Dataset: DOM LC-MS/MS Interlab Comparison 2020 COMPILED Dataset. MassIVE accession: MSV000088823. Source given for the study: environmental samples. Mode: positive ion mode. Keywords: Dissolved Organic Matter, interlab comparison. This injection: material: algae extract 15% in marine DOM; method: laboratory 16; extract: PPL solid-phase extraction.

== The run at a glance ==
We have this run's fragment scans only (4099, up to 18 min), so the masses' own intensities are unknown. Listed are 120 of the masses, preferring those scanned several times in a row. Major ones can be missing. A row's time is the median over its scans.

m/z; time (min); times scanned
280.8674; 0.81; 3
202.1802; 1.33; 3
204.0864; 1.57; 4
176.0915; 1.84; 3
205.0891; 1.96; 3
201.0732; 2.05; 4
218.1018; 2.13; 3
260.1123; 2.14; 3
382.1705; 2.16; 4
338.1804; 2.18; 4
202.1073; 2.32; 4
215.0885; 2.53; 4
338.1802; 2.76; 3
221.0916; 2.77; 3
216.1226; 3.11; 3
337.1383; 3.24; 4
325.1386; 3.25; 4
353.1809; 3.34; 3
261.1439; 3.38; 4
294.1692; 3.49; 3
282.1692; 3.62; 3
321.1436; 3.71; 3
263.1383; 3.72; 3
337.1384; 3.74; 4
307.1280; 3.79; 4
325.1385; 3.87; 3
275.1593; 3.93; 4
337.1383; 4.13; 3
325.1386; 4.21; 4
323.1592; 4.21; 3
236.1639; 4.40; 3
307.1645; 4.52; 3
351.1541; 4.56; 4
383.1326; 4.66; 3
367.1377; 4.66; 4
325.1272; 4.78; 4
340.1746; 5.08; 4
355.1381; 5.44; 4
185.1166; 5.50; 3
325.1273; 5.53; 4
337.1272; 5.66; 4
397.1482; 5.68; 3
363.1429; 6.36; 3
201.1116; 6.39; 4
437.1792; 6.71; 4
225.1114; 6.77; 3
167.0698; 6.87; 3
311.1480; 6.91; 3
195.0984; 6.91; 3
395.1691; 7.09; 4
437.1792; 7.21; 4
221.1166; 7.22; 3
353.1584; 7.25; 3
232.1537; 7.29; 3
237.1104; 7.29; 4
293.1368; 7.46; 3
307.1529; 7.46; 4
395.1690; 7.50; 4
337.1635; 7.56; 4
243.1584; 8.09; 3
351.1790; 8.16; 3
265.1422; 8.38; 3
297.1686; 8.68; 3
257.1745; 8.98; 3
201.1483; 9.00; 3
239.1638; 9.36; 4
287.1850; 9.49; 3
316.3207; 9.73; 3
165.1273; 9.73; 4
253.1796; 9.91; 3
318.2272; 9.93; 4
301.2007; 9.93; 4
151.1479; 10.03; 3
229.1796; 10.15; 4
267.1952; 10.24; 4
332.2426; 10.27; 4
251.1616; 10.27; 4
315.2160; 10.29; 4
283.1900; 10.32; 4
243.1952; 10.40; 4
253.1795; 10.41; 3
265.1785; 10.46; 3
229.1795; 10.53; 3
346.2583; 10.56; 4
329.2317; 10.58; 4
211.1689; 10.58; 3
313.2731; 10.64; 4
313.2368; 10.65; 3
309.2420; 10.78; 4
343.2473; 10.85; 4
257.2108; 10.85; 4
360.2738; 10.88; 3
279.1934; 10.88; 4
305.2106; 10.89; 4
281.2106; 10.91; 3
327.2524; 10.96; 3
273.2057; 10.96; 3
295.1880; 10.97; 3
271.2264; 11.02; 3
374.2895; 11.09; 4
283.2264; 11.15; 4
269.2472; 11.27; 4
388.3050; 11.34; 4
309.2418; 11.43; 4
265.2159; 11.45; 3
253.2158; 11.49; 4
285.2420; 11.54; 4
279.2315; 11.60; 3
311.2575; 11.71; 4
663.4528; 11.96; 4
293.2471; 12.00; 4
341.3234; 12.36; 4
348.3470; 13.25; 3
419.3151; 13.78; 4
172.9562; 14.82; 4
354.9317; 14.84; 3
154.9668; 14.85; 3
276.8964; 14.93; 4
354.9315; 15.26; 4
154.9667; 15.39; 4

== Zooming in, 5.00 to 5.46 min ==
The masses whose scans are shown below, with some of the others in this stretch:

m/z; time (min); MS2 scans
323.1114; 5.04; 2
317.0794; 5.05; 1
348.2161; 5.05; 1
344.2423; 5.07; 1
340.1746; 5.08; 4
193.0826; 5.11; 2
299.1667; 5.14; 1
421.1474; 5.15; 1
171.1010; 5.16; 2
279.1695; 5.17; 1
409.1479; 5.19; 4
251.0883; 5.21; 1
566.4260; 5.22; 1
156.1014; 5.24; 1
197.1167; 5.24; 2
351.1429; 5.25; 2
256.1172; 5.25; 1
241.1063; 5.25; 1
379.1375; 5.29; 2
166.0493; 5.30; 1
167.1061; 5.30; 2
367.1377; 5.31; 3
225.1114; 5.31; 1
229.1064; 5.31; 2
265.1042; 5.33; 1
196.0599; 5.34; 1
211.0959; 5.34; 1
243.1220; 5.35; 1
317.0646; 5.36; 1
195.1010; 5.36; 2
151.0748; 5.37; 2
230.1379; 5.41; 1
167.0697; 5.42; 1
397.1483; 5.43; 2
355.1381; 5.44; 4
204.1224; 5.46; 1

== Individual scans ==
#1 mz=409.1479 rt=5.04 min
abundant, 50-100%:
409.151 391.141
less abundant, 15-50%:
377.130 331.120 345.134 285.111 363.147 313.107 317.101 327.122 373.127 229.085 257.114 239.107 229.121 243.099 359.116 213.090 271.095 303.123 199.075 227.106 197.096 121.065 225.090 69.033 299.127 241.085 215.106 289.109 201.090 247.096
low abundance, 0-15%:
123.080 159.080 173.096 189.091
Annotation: Likely formula C20H24O9 ([M+H]+, ion C20H25O9+). Confidence 0.94.
Peak formulas, by exact mass: m/z 409.151 C20H25O9+ precursor | m/z 373.127 C20H21O7+ (loss of 2 H2O) | m/z 327.122 C19H19O5+ | m/z 317.101 C17H17O6+ (loss of C3H8O3) | m/z 313.107 C18H17O5+ | m/z 299.127 C18H19O4+ (loss of C2H6O5) | m/z 285.111 C17H17O4+ (loss of C3H8O5) | m/z 271.095 C16H15O4+ (loss of C4H10O5) | m/z 247.096 C14H15O4+ (loss of C6H10O5) | m/z 241.085 C15H13O3+ (loss of C5H12O6) | m/z 239.107 C16H15O2+ (loss of C4H10O7) | m/z 229.121 C15H17O2+ (loss of C5H8O7) | m/z 229.085 C14H13O3+ (loss of C6H12O6) | m/z 227.106 C15H15O2+ (loss of C5H10O7) | m/z 225.090 C15H13O2+ (loss of C5H12O7) | m/z 215.106 C14H15O2+ (loss of C6H10O7) | m/z 213.090 C14H13O2+ (loss of C6H12O7) | m/z 201.090 C13H13O2+ | m/z 199.075 C13H11O2+ | m/z 197.096 C14H13O+ | m/z 189.091 C12H13O2+ | m/z 173.096 C12H13O+ | m/z 159.080 C11H11O+ | m/z 123.080 C8H11O+ | m/z 121.065 C8H9O+ | m/z 69.033 C4H5O+

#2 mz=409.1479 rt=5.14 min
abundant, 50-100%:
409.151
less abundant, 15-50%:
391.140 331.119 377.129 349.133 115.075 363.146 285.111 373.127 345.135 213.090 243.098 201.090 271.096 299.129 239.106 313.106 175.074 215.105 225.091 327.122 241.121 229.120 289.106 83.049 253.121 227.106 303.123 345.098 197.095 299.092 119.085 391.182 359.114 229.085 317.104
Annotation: Likely formula C20H24O9 ([M+H]+, ion C20H25O9+). Confidence 0.94.
Peak formulas, by exact mass: m/z 409.151 C20H25O9+ precursor | m/z 373.127 C20H21O7+ (loss of 2 H2O) | m/z 327.122 C19H19O5+ | m/z 313.106 C18H17O5+ | m/z 289.106 C16H17O5+ (loss of C4H8O4) | m/z 285.111 C17H17O4+ (loss of C3H8O5) | m/z 271.096 C16H15O4+ (loss of C4H10O5) | m/z 253.121 C17H17O2+ (loss of C3H8O7) | m/z 241.121 C16H17O2+ (loss of C4H8O7) | m/z 239.106 C16H15O2+ (loss of C4H10O7) | m/z 229.085 C14H13O3+ (loss of C6H12O6) | m/z 227.106 C15H15O2+ (loss of C5H10O7) | m/z 225.091 C15H13O2+ (loss of C5H12O7) | m/z 213.090 C14H13O2+ (loss of C6H12O7) | m/z 201.090 C13H13O2+ | m/z 197.095 C14H13O+ | m/z 175.074 C11H11O2+ | m/z 119.085 C9H11+ | m/z 115.075 C6H11O2+ | m/z 83.049 C5H7O+

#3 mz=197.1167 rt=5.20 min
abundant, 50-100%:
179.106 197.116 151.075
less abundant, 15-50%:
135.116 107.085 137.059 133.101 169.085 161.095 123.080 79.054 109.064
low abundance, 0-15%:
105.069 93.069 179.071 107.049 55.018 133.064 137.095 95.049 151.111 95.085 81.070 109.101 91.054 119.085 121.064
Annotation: [M+H]+ of C11H16O3. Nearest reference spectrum Loliolide, C1(O)CC(C)(C)C2=CC(=O)OC2(C)C1; the fit is partial, so an isomer is as likely.
Peak formulas, by exact mass: m/z 197.116 C11H17O3+ precursor | m/z 179.106 C11H15O2+ (loss of H2O) | m/z 161.095 C11H13O+ (loss of 2 H2O) | m/z 151.111 C10H15O+ (loss of CH2O2) | m/z 151.075 C9H11O2+ (loss of C2H6O) | m/z 137.095 C9H13O+ (loss of C2H4O2) | m/z 137.059 C8H9O2+ (loss of C3H8O) | m/z 135.116 C10H15+ (loss of CH2O3) | m/z 133.101 C10H13+ (loss of CH2O2 + H2O) | m/z 123.080 C8H11O+ (loss of C3H6O2) | m/z 121.064 C8H9O+ (loss of C3H8O2) | m/z 119.085 C9H11+ (loss of C2H6O3) | m/z 109.101 C8H13+ (loss of C3H4O3) | m/z 109.064 C7H9O+ (loss of C4H8O2) | m/z 107.085 C8H11+ (loss of C3H6O3) | m/z 105.069 C8H9+ (loss of C3H8O3) | m/z 95.085 C7H11+ (loss of C4H6O3) | m/z 95.049 C6H7O+ (loss of C5H10O2) | m/z 93.069 C7H9+ (loss of C4H8O3) | m/z 91.054 C7H7+ (loss of C4H10O3) | m/z 81.070 C6H9+ (loss of C5H8O3) | m/z 79.054 C6H7+ (loss of C5H10O3)

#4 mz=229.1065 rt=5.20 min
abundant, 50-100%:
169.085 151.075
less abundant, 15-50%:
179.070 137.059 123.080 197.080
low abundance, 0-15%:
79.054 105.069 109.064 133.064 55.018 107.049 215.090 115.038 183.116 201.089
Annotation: Likely formula C11H16O5 ([M+H]+, ion C11H17O5+). Confidence 0.98.
Peak formulas, by exact mass: m/z 215.090 C10H15O5+ (loss of CH2) | m/z 197.080 C10H13O4+ (loss of CH4O) | m/z 179.070 C10H11O3+ | m/z 169.085 C9H13O3+ (loss of C2H4O2) | m/z 151.075 C9H11O2+ (loss of C2H6O3) | m/z 137.059 C8H9O2+ (loss of C3H8O3) | m/z 133.064 C9H9O+ | m/z 123.080 C8H11O+ (loss of C3H6O4) | m/z 115.038 C5H7O3+ (loss of C6H10O2) | m/z 109.064 C7H9O+ (loss of C4H8O4) | m/z 107.049 C7H7O+ (loss of C4H10O4) | m/z 105.069 C8H9+ (loss of C3H8O5) | m/z 79.054 C6H7+ (loss of C5H10O5) | m/z 55.018 C3H3O+ (loss of C8H14O4)

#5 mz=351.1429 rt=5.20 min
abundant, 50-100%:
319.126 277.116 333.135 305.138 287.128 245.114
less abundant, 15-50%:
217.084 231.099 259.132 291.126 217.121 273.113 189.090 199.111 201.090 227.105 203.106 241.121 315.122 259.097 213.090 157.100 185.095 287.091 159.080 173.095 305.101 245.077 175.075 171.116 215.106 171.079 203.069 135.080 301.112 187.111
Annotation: Losses from the precursor: 2 H2O to 315.122, CH2O2 to 305.138, CH2O2 + H2O to 287.128, C6H10O5 to 189.090. By mass alone: 157.100 C12H13+, 135.080 C9H11O+.

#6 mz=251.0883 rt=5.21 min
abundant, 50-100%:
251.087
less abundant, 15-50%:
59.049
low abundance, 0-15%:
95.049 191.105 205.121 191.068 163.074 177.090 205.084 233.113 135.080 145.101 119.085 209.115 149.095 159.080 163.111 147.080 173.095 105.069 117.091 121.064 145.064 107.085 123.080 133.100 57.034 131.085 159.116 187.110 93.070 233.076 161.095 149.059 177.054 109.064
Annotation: The ion is C11H16NaO5+. Another ion of the same compound would help confirm this. Confidence 0.98.
Peak formulas, by exact mass: m/z 251.087 C11H16NaO5+ precursor | m/z 191.068 C9H12NaO3+ (loss of C2H4O2) | m/z 177.090 C11H13O2+ | m/z 177.054 C10H9O3+ | m/z 163.074 C10H11O2+ | m/z 159.080 C11H11O+ | m/z 149.095 C10H13O+ (loss of CH3NaO4) | m/z 149.059 C9H9O2+ | m/z 147.080 C10H11O+ | m/z 145.064 C10H9O+ | m/z 135.080 C9H11O+ (loss of C2H5NaO4) | m/z 133.100 C10H13+ (loss of CH3NaO5) | m/z 131.085 C10H11+ | m/z 123.080 C8H11O+ (loss of C3H5NaO4) | m/z 121.064 C8H9O+ (loss of C3H7NaO4) | m/z 119.085 C9H11+ (loss of C2H5NaO5) | m/z 117.091 C6H13O2+ (loss of C5H3NaO3) | m/z 109.064 C7H9O+ (loss of C4H7NaO4) | m/z 107.085 C8H11+ (loss of C3H5NaO5) | m/z 105.069 C8H9+ (loss of C3H7NaO5) | m/z 95.049 C6H7O+ (loss of C5H9NaO4) | m/z 93.070 C7H9+ (loss of C4H7NaO5) | m/z 59.049 C3H7O+ (loss of C8H9NaO4) | m/z 57.034 C3H5O+ (loss of C8H11NaO4)

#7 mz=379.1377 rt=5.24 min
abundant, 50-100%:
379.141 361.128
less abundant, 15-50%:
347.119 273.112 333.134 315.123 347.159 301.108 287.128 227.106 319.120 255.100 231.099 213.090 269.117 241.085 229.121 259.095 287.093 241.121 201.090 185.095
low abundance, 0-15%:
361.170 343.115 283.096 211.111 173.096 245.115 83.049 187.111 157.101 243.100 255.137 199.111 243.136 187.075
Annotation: Losses from the precursor: 2 H2O to 343.115, CH2O2 + H2O to 315.123. By mass alone: 157.101 C12H13+, 83.049 C5H7O+.

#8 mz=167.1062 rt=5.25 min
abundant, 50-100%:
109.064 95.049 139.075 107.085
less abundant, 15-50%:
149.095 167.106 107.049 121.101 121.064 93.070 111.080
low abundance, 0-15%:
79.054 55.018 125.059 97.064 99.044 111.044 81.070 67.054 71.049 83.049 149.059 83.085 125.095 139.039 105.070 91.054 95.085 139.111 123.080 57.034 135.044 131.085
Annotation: The ion is C10H15O2+. Confidence 1.00.
Peak formulas, by exact mass: m/z 167.106 C10H15O2+ precursor | m/z 149.095 C10H13O+ (loss of H2O) | m/z 139.111 C9H15O+ (loss of CO) | m/z 139.075 C8H11O2+ (loss of C2H4) | m/z 131.085 C10H11+ (loss of 2 H2O) | m/z 125.095 C8H13O+ (loss of C2H2O) | m/z 125.059 C7H9O2+ (loss of C3H6) | m/z 123.080 C8H11O+ (loss of C2H4O) | m/z 121.101 C9H13+ (loss of CH2O2) | m/z 121.064 C8H9O+ (loss of C2H6O) | m/z 111.080 C7H11O+ (loss of C3H4O) | m/z 111.044 C6H7O2+ (loss of C4H8) | m/z 109.064 C7H9O+ (loss of C3H6O) | m/z 107.085 C8H11+ (loss of C2H4O2) | m/z 107.049 C7H7O+ (loss of C3H8O) | m/z 105.070 C8H9+ (loss of C2H6O2) | m/z 99.044 C5H7O2+ (loss of C5H8) | m/z 97.064 C6H9O+ (loss of C4H6O) | m/z 95.085 C7H11+ (loss of C3H4O2) | m/z 95.049 C6H7O+ (loss of C4H8O) | m/z 93.070 C7H9+ (loss of C3H6O2) | m/z 91.054 C7H7+ (loss of C3H8O2) | m/z 83.085 C6H11+ (loss of C4H4O2) | m/z 83.049 C5H7O+ (loss of C5H8O) | m/z 81.070 C6H9+ (loss of C4H6O2) | m/z 79.054 C6H7+ (loss of C4H8O2) | m/z 71.049 C4H7O+ (loss of C6H8O) | m/z 67.054 C5H7+ (loss of C5H8O2) | m/z 57.034 C3H5O+ (loss of C7H10O) | m/z 55.018 C3H3O+ (loss of C7H12O)

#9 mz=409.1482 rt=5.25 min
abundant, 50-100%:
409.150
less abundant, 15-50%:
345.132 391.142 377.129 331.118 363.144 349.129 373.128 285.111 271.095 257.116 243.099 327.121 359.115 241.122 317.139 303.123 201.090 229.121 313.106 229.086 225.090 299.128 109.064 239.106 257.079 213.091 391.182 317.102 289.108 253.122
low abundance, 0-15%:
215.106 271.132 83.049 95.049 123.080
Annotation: Likely formula C20H24O9 ([M+H]+, ion C20H25O9+). Confidence 0.90.
Peak formulas, by exact mass: m/z 409.150 C20H25O9+ precursor | m/z 373.128 C20H21O7+ (loss of 2 H2O) | m/z 345.132 C19H21O6+ (loss of CH2O2 + H2O) | m/z 327.121 C19H19O5+ | m/z 317.139 C18H21O5+ (loss of C2H4O4) | m/z 313.106 C18H17O5+ | m/z 299.128 C18H19O4+ (loss of C2H6O5) | m/z 285.111 C17H17O4+ (loss of C3H8O5) | m/z 271.132 C17H19O3+ (loss of C3H6O6) | m/z 271.095 C16H15O4+ (loss of C4H10O5) | m/z 257.116 C16H17O3+ (loss of C4H8O6) | m/z 253.122 C17H17O2+ (loss of C3H8O7) | m/z 241.122 C16H17O2+ (loss of C4H8O7) | m/z 239.106 C16H15O2+ (loss of C4H10O7) | m/z 229.121 C15H17O2+ (loss of C5H8O7) | m/z 229.086 C14H13O3+ (loss of C6H12O6) | m/z 225.090 C15H13O2+ (loss of C5H12O7) | m/z 215.106 C14H15O2+ (loss of C6H10O7) | m/z 213.091 C14H13O2+ (loss of C6H12O7) | m/z 201.090 C13H13O2+ | m/z 123.080 C8H11O+ | m/z 109.064 C7H9O+ | m/z 95.049 C6H7O+ | m/z 83.049 C5H7O+

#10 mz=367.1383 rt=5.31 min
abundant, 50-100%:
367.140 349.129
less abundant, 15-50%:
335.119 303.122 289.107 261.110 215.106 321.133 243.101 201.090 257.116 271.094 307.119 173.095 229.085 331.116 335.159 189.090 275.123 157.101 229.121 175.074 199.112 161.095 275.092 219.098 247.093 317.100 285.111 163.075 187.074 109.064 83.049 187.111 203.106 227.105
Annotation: Likely formula C18H22O8 ([M+H]+, ion C18H23O8+). Confidence 0.95.
Peak formulas, by exact mass: m/z 367.140 C18H23O8+ precursor | m/z 331.116 C18H19O6+ (loss of 2 H2O) | m/z 321.133 C17H21O6+ (loss of CH2O2) | m/z 303.122 C17H19O5+ (loss of CH2O2 + H2O) | m/z 289.107 C16H17O5+ (loss of C2H6O3) | m/z 285.111 C17H17O4+ | m/z 257.116 C16H17O3+ (loss of C2H6O5) | m/z 243.101 C15H15O3+ (loss of C3H8O5) | m/z 229.121 C15H17O2+ (loss of C3H6O6) | m/z 229.085 C14H13O3+ (loss of C4H10O5) | m/z 227.105 C15H15O2+ (loss of C3H8O6) | m/z 215.106 C14H15O2+ (loss of C4H8O6) | m/z 203.106 C13H15O2+ (loss of C5H8O6) | m/z 201.090 C13H13O2+ (loss of C5H10O6) | m/z 199.112 C14H15O+ (loss of C4H8O7) | m/z 189.090 C12H13O2+ (loss of C6H10O6) | m/z 187.111 C13H15O+ (loss of C5H8O7) | m/z 187.074 C12H11O2+ (loss of C6H12O6) | m/z 175.074 C11H11O2+ (loss of C7H12O6) | m/z 173.095 C12H13O+ (loss of C6H10O7) | m/z 163.075 C10H11O2+ | m/z 161.095 C11H13O+ | m/z 157.101 C12H13+ | m/z 109.064 C7H9O+ | m/z 83.049 C5H7O+

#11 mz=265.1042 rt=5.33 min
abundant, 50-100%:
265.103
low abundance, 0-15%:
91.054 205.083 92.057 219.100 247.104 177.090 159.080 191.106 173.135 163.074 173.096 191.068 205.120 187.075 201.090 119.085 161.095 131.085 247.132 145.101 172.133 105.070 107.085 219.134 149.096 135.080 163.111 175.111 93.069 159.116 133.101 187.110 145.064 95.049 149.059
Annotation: The ion is C12H18NaO5+. Another ion of the same compound would help confirm this. Confidence 0.97.
Peak formulas, by exact mass: m/z 265.103 C12H18NaO5+ precursor | m/z 205.083 C10H14NaO3+ (loss of C2H4O2) | m/z 191.106 C12H15O2+ | m/z 187.075 C12H11O2+ | m/z 177.090 C11H13O2+ | m/z 173.096 C12H13O+ | m/z 163.111 C11H15O+ (loss of CH3NaO4) | m/z 163.074 C10H11O2+ | m/z 161.095 C11H13O+ | m/z 159.080 C11H11O+ | m/z 149.096 C10H13O+ (loss of C2H5NaO4) | m/z 149.059 C9H9O2+ | m/z 145.101 C11H13+ | m/z 145.064 C10H9O+ | m/z 135.080 C9H11O+ (loss of C3H7NaO4) | m/z 133.101 C10H13+ (loss of C2H5NaO5) | m/z 131.085 C10H11+ | m/z 119.085 C9H11+ (loss of C3H7NaO5) | m/z 107.085 C8H11+ (loss of C4H7NaO5) | m/z 105.070 C8H9+ (loss of C4H9NaO5) | m/z 95.049 C6H7O+ (loss of C6H11NaO4) | m/z 93.069 C7H9+ (loss of C5H9NaO5) | m/z 91.054 C7H7+ (loss of C5H11NaO5)

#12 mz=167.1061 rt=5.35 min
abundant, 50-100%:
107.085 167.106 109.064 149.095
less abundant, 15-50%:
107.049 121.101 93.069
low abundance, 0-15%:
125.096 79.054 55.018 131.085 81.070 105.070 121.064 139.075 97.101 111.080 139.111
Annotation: The ion is C10H15O2+. Confidence 1.00.
Peak formulas, by exact mass: m/z 167.106 C10H15O2+ precursor | m/z 149.095 C10H13O+ (loss of H2O) | m/z 139.111 C9H15O+ (loss of CO) | m/z 139.075 C8H11O2+ (loss of C2H4) | m/z 131.085 C10H11+ (loss of 2 H2O) | m/z 125.096 C8H13O+ (loss of C2H2O) | m/z 121.101 C9H13+ (loss of CH2O2) | m/z 121.064 C8H9O+ (loss of C2H6O) | m/z 111.080 C7H11O+ (loss of C3H4O) | m/z 109.064 C7H9O+ (loss of C3H6O) | m/z 107.085 C8H11+ (loss of C2H4O2) | m/z 107.049 C7H7O+ (loss of C3H8O) | m/z 105.070 C8H9+ (loss of C2H6O2) | m/z 97.101 C7H13+ (loss of C3H2O2) | m/z 93.069 C7H9+ (loss of C3H6O2) | m/z 81.070 C6H9+ (loss of C4H6O2) | m/z 79.054 C6H7+ (loss of C4H8O2) | m/z 55.018 C3H3O+ (loss of C7H12O)

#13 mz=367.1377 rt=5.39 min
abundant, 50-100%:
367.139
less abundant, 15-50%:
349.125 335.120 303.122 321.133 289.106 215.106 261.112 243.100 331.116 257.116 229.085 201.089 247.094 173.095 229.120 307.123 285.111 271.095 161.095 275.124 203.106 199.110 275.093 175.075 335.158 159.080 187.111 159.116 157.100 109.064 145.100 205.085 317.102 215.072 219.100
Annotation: Likely formula C18H22O8 ([M+H]+, ion C18H23O8+). Confidence 0.94.
Peak formulas, by exact mass: m/z 367.139 C18H23O8+ precursor | m/z 331.116 C18H19O6+ (loss of 2 H2O) | m/z 321.133 C17H21O6+ (loss of CH2O2) | m/z 317.102 C17H17O6+ | m/z 303.122 C17H19O5+ (loss of CH2O2 + H2O) | m/z 289.106 C16H17O5+ (loss of C2H6O3) | m/z 285.111 C17H17O4+ | m/z 271.095 C16H15O4+ | m/z 261.112 C15H17O4+ (loss of C3H6O4) | m/z 257.116 C16H17O3+ (loss of C2H6O5) | m/z 229.085 C14H13O3+ (loss of C4H10O5) | m/z 215.106 C14H15O2+ (loss of C4H8O6) | m/z 205.085 C12H13O3+ (loss of C6H10O5) | m/z 203.106 C13H15O2+ (loss of C5H8O6) | m/z 187.111 C13H15O+ (loss of C5H8O7) | m/z 175.075 C11H11O2+ (loss of C7H12O6) | m/z 173.095 C12H13O+ (loss of C6H10O7) | m/z 161.095 C11H13O+ | m/z 159.116 C12H15+ | m/z 159.080 C11H11O+ | m/z 157.100 C12H13+ | m/z 145.100 C11H13+ | m/z 109.064 C7H9O+

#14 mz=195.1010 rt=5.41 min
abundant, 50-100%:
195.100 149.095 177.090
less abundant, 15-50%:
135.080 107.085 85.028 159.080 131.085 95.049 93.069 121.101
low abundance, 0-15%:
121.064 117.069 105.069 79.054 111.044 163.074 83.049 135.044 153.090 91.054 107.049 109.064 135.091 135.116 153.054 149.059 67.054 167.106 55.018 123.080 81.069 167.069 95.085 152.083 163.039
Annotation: The ion is C11H15O3+. Confidence 1.00.
Peak formulas, by exact mass: m/z 195.100 C11H15O3+ precursor | m/z 177.090 C11H13O2+ (loss of H2O) | m/z 167.106 C10H15O2+ (loss of CO) | m/z 167.069 C9H11O3+ (loss of C2H4) | m/z 163.074 C10H11O2+ (loss of CH4O) | m/z 159.080 C11H11O+ (loss of 2 H2O) | m/z 153.090 C9H13O2+ (loss of C2H2O) | m/z 153.054 C8H9O3+ (loss of C3H6) | m/z 149.095 C10H13O+ (loss of CH2O2) | m/z 149.059 C9H9O2+ (loss of C2H6O) | m/z 135.080 C9H11O+ (loss of C2H4O2) | m/z 135.044 C8H7O2+ (loss of C3H8O) | m/z 131.085 C10H11+ (loss of CH2O2 + H2O) | m/z 123.080 C8H11O+ (loss of C3H4O2) | m/z 121.101 C9H13+ (loss of C2H2O3) | m/z 121.064 C8H9O+ (loss of C3H6O2) | m/z 117.069 C9H9+ (loss of C2H6O3) | m/z 111.044 C6H7O2+ (loss of C5H8O) | m/z 109.064 C7H9O+ (loss of C4H6O2) | m/z 107.085 C8H11+ (loss of C3H4O3) | m/z 107.049 C7H7O+ (loss of C4H8O2) | m/z 105.069 C8H9+ (loss of C3H6O3) | m/z 95.085 C7H11+ (loss of C4H4O3) | m/z 95.049 C6H7O+ (loss of C5H8O2) | m/z 93.069 C7H9+ (loss of C4H6O3) | m/z 91.054 C7H7+ (loss of C4H8O3) | m/z 85.028 C4H5O2+ (loss of C7H10O) | m/z 83.049 C5H7O+ (loss of C6H8O2) | m/z 81.069 C6H9+ (loss of C5H6O3) | m/z 79.054 C6H7+ (loss of C5H8O3) | m/z 67.054 C5H7+ (loss of C6H8O3) | m/z 55.018 C3H3O+ (loss of C8H12O2)

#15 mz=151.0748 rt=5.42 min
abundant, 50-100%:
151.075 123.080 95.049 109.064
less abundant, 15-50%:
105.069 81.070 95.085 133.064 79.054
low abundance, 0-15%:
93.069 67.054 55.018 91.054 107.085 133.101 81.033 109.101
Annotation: The ion is C9H11O2+. Confidence 1.00.
Peak formulas, by exact mass: m/z 151.075 C9H11O2+ precursor | m/z 133.064 C9H9O+ (loss of H2O) | m/z 123.080 C8H11O+ (loss of CO) | m/z 109.064 C7H9O+ (loss of C2H2O) | m/z 107.085 C8H11+ (loss of CO2) | m/z 105.069 C8H9+ (loss of CH2O2) | m/z 95.085 C7H11+ (loss of C2O2) | m/z 95.049 C6H7O+ (loss of C3H4O) | m/z 93.069 C7H9+ (loss of C2H2O2) | m/z 91.054 C7H7+ (loss of C2H4O2) | m/z 81.070 C6H9+ (loss of C3H2O2) | m/z 81.033 C5H5O+ (loss of C4H6O) | m/z 79.054 C6H7+ (loss of C3H4O2) | m/z 67.054 C5H7+ (loss of C4H4O2) | m/z 55.018 C3H3O+ (loss of C6H8O)

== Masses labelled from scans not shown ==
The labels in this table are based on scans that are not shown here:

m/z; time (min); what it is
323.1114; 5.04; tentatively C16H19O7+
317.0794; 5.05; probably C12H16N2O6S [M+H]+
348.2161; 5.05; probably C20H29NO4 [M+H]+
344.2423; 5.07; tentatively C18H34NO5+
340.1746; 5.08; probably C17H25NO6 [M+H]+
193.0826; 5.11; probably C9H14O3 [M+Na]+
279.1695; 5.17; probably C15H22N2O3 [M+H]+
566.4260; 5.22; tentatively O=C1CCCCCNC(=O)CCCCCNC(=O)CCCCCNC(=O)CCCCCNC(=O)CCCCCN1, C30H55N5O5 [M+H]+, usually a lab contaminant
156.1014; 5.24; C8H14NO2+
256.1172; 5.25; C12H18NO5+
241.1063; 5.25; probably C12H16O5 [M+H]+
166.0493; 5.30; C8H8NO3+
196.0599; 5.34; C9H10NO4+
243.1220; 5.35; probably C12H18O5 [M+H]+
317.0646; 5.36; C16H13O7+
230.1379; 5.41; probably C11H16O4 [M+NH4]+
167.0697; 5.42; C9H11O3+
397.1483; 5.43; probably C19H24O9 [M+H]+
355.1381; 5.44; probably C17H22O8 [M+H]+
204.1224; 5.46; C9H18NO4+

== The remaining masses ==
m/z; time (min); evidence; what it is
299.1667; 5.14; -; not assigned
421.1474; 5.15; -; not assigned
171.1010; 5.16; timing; probably [M+H]+ of the molecule that gives 193.0826 (C9H14O3)
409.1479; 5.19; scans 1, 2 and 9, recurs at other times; probably C20H24O9 [M+H]+ (perhaps background, or a peak's tail)
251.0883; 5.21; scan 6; probably C11H16NaO5+
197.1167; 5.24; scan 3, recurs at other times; tentatively Loliolide or an isomer, C11H16O3 [M+H]+ (perhaps background, or a peak's tail)
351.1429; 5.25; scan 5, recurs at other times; not assigned (perhaps background, or a peak's tail)
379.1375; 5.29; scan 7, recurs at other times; not assigned (perhaps background, or a peak's tail)
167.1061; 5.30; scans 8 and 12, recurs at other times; C10H15O2+ (perhaps background, or a peak's tail)
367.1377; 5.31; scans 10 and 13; probably C18H22O8 [M+H]+
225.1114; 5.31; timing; probably [M+H-H2O]+ of the molecule that gives 243.1220 (C12H18O5)
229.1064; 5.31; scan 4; probably C11H16O5 [M+H]+
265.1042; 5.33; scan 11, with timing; probably [M+Na]+ of the molecule that gives 243.1220 (C12H18O5)
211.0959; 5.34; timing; probably [M+H-H2O]+ of the molecule that gives 229.1064 (C11H16O5)
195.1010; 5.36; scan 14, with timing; probably [M+H-H2O]+ of the molecule that gives 230.1379 (C11H16O4)
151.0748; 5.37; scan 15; C9H11O2+

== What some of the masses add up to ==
- At 5.11 min, 2 masses probably come from one molecule, C9H14O3: 193.0826 [M+Na]+ and 171.1010 [M+H]+.
- At 5.31 min, 2 masses probably come from one molecule, C11H16O5: 229.1064 [M+H]+ and 211.0959 [M+H-H2O]+.
- At 5.35 min, 3 masses probably come from one molecule, C12H18O5: 243.1220 [M+H]+, 265.1042 [M+Na]+ and 225.1114 [M+H-H2O]+.
- At 5.41 min, 2 masses probably come from one molecule, C11H16O4: 230.1379 [M+NH4]+ and 195.1010 [M+H-H2O]+.